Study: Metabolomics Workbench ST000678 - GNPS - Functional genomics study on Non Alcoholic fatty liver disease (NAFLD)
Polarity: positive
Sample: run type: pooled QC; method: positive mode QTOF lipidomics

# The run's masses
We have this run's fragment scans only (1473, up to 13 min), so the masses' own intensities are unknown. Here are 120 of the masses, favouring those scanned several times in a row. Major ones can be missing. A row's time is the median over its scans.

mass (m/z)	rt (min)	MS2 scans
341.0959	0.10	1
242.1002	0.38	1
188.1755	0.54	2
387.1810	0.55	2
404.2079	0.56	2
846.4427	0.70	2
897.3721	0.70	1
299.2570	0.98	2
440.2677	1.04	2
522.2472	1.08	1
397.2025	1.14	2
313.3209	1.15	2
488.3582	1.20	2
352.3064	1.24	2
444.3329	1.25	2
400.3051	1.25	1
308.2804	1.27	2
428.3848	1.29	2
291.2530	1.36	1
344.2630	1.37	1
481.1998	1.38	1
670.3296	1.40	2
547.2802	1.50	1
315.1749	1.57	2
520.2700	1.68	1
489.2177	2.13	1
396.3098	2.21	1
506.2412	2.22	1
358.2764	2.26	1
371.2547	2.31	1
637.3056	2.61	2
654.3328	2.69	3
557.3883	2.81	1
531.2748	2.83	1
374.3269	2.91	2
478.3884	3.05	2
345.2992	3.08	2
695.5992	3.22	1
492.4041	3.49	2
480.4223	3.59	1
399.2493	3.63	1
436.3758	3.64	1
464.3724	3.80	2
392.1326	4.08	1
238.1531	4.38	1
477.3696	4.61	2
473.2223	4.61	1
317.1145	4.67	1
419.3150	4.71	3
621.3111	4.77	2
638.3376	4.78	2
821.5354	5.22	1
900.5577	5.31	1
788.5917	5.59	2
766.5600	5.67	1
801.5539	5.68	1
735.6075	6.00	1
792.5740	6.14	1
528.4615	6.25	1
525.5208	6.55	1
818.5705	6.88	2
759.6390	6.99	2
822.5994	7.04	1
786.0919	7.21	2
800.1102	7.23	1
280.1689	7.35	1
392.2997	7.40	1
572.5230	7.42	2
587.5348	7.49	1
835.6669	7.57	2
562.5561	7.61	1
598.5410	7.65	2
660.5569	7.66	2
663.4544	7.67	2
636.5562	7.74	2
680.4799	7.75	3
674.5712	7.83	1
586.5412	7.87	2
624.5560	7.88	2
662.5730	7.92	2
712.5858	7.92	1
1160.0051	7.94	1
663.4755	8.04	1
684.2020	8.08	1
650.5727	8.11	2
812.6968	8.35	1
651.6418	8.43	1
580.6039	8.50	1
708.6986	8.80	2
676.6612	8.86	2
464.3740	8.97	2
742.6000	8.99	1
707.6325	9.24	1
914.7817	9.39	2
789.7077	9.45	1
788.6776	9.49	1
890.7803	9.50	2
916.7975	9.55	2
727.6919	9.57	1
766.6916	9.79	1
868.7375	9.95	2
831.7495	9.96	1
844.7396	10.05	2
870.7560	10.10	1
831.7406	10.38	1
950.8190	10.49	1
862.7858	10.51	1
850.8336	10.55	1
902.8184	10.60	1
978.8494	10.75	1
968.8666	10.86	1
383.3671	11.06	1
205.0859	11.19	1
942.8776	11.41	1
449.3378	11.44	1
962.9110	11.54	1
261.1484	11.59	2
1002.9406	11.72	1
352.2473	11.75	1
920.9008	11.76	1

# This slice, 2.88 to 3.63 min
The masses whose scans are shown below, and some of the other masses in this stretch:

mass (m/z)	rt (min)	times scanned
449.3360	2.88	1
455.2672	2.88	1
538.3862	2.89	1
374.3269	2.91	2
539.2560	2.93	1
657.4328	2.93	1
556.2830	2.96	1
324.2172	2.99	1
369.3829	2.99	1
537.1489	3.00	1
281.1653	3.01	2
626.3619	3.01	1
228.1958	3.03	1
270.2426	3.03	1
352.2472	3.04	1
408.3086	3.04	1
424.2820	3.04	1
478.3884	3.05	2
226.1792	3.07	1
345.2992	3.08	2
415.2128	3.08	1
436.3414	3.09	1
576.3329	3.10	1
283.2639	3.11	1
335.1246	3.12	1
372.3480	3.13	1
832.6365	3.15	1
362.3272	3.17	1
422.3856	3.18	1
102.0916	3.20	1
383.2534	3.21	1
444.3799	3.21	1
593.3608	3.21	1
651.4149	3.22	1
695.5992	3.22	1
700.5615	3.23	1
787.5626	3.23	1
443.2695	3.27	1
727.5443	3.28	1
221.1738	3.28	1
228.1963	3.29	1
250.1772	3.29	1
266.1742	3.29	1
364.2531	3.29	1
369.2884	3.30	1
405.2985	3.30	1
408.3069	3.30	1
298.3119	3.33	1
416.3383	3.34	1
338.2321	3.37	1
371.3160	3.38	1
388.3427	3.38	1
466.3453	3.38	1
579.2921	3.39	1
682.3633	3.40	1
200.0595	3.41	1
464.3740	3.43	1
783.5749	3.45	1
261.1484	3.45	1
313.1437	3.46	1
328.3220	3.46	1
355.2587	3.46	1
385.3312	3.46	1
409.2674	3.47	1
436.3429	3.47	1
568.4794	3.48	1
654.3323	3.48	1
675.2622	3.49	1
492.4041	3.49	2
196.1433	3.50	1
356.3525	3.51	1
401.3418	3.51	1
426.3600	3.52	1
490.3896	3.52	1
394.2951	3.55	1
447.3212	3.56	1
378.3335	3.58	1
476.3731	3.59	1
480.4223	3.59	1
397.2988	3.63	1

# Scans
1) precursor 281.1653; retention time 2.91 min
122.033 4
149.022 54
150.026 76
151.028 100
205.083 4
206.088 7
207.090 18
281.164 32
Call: Ion formula probably C16H23O4+. What was isolated is the M+2 isotope of that ion.

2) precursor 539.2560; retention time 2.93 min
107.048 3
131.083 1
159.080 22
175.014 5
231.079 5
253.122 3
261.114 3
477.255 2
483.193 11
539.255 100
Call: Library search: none. Ranked ion formulas (unconfirmed): C21H39N4O12+, score 0.13. Neutral losses: C4H8 to 483.193.

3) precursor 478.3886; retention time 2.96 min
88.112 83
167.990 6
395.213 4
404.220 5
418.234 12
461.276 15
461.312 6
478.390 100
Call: The ion is C29H52NO4+. A better scan would help confirm this. Confidence 0.94.
Assigned peaks:
478.390: precursor
88.112: C5H14N+

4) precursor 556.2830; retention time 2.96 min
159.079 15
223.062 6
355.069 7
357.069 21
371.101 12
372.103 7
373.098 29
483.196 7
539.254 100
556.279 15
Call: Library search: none. Ranked ion formulas (unconfirmed): C30H42N3O5S+, score 0.15. Neutral losses: NH3 to 539.254.

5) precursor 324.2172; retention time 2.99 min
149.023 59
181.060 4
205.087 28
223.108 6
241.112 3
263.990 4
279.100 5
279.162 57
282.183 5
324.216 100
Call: Ion formula probably C18H30NO4+. A better scan would help confirm this.

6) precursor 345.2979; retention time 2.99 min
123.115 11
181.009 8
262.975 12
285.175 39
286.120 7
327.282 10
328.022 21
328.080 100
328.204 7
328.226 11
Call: Ion formula probably C20H41O4+. A better scan would help confirm this. Much of the strong signal is not assigned to this ion.

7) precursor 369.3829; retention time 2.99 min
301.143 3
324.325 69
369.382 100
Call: Ion C23H49N2O+, likely [M+H]+ of C23H48N2O; structure open. A better scan would help confirm this. Confidence 0.71.
Assigned peaks:
369.382: precursor
324.325: C21H42NO+ (loss of C2H7N)

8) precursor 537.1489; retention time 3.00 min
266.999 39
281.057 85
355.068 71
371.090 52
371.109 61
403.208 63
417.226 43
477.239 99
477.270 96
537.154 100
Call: Likely siloxane background ion. A better scan would help confirm this. Confidence 0.93.

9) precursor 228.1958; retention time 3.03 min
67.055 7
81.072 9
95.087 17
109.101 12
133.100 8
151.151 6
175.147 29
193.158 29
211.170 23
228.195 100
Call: The ion is C13H26NO2+.

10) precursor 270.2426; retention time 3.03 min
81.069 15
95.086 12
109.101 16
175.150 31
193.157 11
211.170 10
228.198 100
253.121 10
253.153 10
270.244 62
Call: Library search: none. Formula: undetermined. Low-mass fragments fit 109.101 C8H13+, 81.069 C6H9+.

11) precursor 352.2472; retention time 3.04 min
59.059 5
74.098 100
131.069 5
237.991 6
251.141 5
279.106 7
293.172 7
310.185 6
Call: Ion formula probably C20H34NO4+. A better scan would help confirm this.

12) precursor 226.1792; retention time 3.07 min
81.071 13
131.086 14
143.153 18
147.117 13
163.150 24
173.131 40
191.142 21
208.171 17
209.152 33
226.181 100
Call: The ion is C13H24NO2+. A better scan would help confirm this.

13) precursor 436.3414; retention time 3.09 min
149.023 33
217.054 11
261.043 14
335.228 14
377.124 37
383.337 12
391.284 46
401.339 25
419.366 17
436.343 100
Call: Ion formula probably C26H46NO4+.

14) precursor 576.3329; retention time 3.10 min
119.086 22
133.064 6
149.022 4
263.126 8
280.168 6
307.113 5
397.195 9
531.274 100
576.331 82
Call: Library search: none. Formula: undetermined. Neutral losses: C2H7N to 531.274. Low-mass fragments fit 119.086 C9H11+.

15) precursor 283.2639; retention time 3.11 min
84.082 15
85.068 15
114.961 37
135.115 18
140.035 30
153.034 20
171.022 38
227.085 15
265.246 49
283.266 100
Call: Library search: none. Formula: undetermined.

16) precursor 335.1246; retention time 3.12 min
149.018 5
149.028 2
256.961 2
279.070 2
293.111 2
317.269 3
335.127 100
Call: Ion formula probably C19H20NaO4+. A better scan would help confirm this.

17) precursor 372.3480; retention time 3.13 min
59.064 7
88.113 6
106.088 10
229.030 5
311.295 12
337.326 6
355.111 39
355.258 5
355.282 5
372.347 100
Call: Ion formula probably C22H46NO3+.

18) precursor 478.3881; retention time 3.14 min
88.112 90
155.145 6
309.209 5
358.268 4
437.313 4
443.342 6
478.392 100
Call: The ion is C29H52NO4+. A better scan would help confirm this. Confidence 0.95.
Assigned peaks:
478.392: precursor
88.112: C5H14N+

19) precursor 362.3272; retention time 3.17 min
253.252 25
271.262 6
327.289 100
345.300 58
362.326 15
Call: Likely the lipid MG 17:0 (C20H40O4, [M+NH4]+). Confidence 0.83.
Assigned peaks:
362.326: precursor
345.300: C20H41O4+ (loss of NH3)
327.289: C20H39O3+ (loss of H2O + NH3)
271.262: C17H35O2+ (loss of C3H9NO2)
253.252: C17H33O+

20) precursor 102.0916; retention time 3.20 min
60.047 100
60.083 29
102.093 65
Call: Ion formula probably C5H12NO+.

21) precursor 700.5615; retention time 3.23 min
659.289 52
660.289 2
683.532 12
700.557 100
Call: Ion formula probably C36H78NO11+.

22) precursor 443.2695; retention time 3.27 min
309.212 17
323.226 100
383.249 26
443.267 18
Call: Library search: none. Ranked ion formulas (unconfirmed): C21H39N4O4S+, score 0.09. Neutral losses: C2H4O2 to 383.249.

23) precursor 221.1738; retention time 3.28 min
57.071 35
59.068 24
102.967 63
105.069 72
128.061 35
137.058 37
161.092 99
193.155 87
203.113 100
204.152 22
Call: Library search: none. Formula: undetermined.

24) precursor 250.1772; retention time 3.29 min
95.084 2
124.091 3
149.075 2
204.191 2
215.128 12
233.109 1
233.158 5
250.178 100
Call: The ion is C13H25NNaO2+. This ion alone may not settle the call.

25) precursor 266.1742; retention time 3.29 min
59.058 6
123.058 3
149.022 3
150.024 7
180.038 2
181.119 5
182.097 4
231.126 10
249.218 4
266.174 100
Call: Ion formula probably C13H25NNaO3+. This ion alone may not settle the call.

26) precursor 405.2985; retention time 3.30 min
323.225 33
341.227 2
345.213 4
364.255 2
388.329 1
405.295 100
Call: Ion formula probably C23H42NaO4+. This ion alone may not settle the call.

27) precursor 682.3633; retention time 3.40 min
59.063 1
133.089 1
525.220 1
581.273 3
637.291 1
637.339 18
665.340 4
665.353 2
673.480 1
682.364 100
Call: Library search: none. Ranked ion formulas (unconfirmed): C44H48N3O4+, score 0.30. Neutral losses: CH3NO to 637.339.

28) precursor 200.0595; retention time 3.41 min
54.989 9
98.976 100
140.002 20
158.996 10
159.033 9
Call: Likely calcium adduct ion: CaC7H14NO3+. Confidence 0.58.

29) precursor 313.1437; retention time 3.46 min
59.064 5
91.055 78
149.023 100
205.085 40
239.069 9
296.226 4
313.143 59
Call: Likely Benzyl butyl phthalate, CCCCOC(=O)c1ccccc1C(=O)OCc1ccccc1 or a close isomer (C19H20O4, [M+H]+). Confidence 0.80.
Candidates for C19H20O4 [M+H]+, with the chance of each:
Benzyl butyl phthalate, CCCCOC(=O)c1ccccc1C(=O)OCc1ccccc1, p=0.44
not listed, p=0.56
Assigned peaks:
313.143: precursor
239.069: C15H11O3+ (loss of C4H10O)
205.085: C12H13O3+
149.023: C8H5O3+
91.055: C7H7+

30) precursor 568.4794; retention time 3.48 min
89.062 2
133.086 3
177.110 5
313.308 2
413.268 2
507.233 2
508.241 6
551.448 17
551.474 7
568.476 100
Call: The ion is C30H66NO8+. A better scan would help confirm this.

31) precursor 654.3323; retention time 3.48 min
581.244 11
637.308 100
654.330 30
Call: Ion formula probably C33H54NO8P2+. This spectrum alone may not be enough to confirm it. Confidence 0.59.
Candidates for C33H50O8P2 [M+NH4]+, with the chance of each:
CC(C)(C)c1ccc(OP2(=O)OCC3(CO2)COP(=O)(Oc2ccc(C(C)(C)C)cc2C(C)(C)C)OC3)c(C(C)(C)C)c1, p=0.30
not listed, p=0.70
Assigned peaks:
654.330: precursor
637.308: C33H51O8P2+ (loss of NH3)
581.244: C29H43O8P2+ (loss of C4H11N)

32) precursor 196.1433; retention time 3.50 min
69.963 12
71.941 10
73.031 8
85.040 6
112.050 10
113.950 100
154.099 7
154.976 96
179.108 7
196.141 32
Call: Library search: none. Formula: undetermined. Low-mass fragments fit 112.050 C4H6N3O+, 85.040 C3H5N2O+.

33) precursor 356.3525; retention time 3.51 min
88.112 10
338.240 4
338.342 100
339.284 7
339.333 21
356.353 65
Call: Ion C22H46NO2+, likely [M+H]+ of C22H45NO2; structure open. Confidence 0.80.
Assigned peaks:
356.353: precursor
338.342: C22H44NO+ (loss of H2O)
88.112: C5H14N+

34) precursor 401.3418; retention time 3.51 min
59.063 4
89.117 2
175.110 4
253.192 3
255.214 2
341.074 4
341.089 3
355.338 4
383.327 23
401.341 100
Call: Ion C27H45O2+, likely [M+H]+ of C27H44O2; structure open.

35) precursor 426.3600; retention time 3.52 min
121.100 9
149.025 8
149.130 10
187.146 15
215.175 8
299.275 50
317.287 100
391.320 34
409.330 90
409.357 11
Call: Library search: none. Formula: undetermined. Low-mass fragments fit 121.100 C9H13+.

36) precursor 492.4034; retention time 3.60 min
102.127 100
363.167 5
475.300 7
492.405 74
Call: Ion formula probably C30H54NO4+. A better scan would help confirm this. Confidence 0.77.

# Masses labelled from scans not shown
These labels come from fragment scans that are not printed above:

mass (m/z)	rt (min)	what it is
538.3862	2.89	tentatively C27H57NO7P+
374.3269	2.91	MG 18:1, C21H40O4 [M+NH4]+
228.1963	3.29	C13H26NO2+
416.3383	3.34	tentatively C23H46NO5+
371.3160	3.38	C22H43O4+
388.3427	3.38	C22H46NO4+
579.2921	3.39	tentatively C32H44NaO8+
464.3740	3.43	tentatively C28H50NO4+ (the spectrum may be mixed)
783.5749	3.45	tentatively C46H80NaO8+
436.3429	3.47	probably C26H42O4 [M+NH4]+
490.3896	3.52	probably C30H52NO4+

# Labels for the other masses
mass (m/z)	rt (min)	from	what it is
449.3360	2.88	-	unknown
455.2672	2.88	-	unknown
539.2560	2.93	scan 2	unknown
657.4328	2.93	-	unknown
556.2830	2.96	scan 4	unknown
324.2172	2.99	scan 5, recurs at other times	tentatively C18H30NO4+ (perhaps background, or a peak's tail)
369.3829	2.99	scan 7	probably C23H48N2O [M+H]+
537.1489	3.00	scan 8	probably a siloxane background ion
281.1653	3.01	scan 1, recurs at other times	perhaps an isotope peak of C16H23O4+ (perhaps background, or a peak's tail)
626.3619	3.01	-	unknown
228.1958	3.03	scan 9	probably C13H26NO2+
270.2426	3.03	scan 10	unknown
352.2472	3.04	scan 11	tentatively C20H34NO4+
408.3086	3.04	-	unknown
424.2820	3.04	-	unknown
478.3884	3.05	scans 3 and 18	probably C29H52NO4+
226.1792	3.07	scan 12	probably C13H24NO2+
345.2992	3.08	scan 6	tentatively C20H41O4+ (the spectrum may be mixed)
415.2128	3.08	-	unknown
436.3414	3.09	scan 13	tentatively C26H46NO4+
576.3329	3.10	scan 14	unknown
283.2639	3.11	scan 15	unknown
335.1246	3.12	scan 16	tentatively C19H20NaO4+
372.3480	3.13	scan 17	tentatively C22H46NO3+
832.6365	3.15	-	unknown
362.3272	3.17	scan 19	likely MG 17:0, C20H40O4 [M+NH4]+
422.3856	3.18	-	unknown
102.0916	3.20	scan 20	tentatively C5H12NO+
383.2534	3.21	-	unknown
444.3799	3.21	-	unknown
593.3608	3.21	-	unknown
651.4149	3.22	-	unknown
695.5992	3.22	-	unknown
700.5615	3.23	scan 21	tentatively C36H78NO11+
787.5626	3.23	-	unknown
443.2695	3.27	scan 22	unknown
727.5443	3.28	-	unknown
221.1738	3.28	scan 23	unknown
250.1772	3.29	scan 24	probably C13H25NNaO2+
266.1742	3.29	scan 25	tentatively C13H25NNaO3+
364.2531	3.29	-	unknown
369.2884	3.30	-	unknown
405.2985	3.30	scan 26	tentatively C23H42NaO4+
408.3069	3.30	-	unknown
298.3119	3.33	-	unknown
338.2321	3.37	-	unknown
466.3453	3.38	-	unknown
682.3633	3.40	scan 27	unknown
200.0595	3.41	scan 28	probably a calcium adduct ion
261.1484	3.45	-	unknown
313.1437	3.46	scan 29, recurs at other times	likely Benzyl butyl phthalate or an isomer, C19H20O4 [M+H]+, usually a lab contaminant (perhaps background, or a peak's tail)
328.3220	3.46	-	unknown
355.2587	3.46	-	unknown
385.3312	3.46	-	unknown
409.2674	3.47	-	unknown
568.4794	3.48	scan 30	probably C30H66NO8+
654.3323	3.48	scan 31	tentatively C33H54NO8P2+
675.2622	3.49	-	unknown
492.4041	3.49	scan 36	tentatively C30H54NO4+
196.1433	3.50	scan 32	unknown
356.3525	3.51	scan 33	probably C22H45NO2 [M+H]+
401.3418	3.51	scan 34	probably C27H44O2 [M+H]+
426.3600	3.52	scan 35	unknown
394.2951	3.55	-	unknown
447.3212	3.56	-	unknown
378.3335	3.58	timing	probably [M+Na]+ of the molecule that gives 356.3525 (C22H45NO2)
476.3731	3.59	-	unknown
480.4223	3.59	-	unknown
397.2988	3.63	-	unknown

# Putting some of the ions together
- At 3.51 min, 2 masses probably come from one molecule, C22H45NO2: 356.3525 [M+H]+ and 378.3335 [M+Na]+.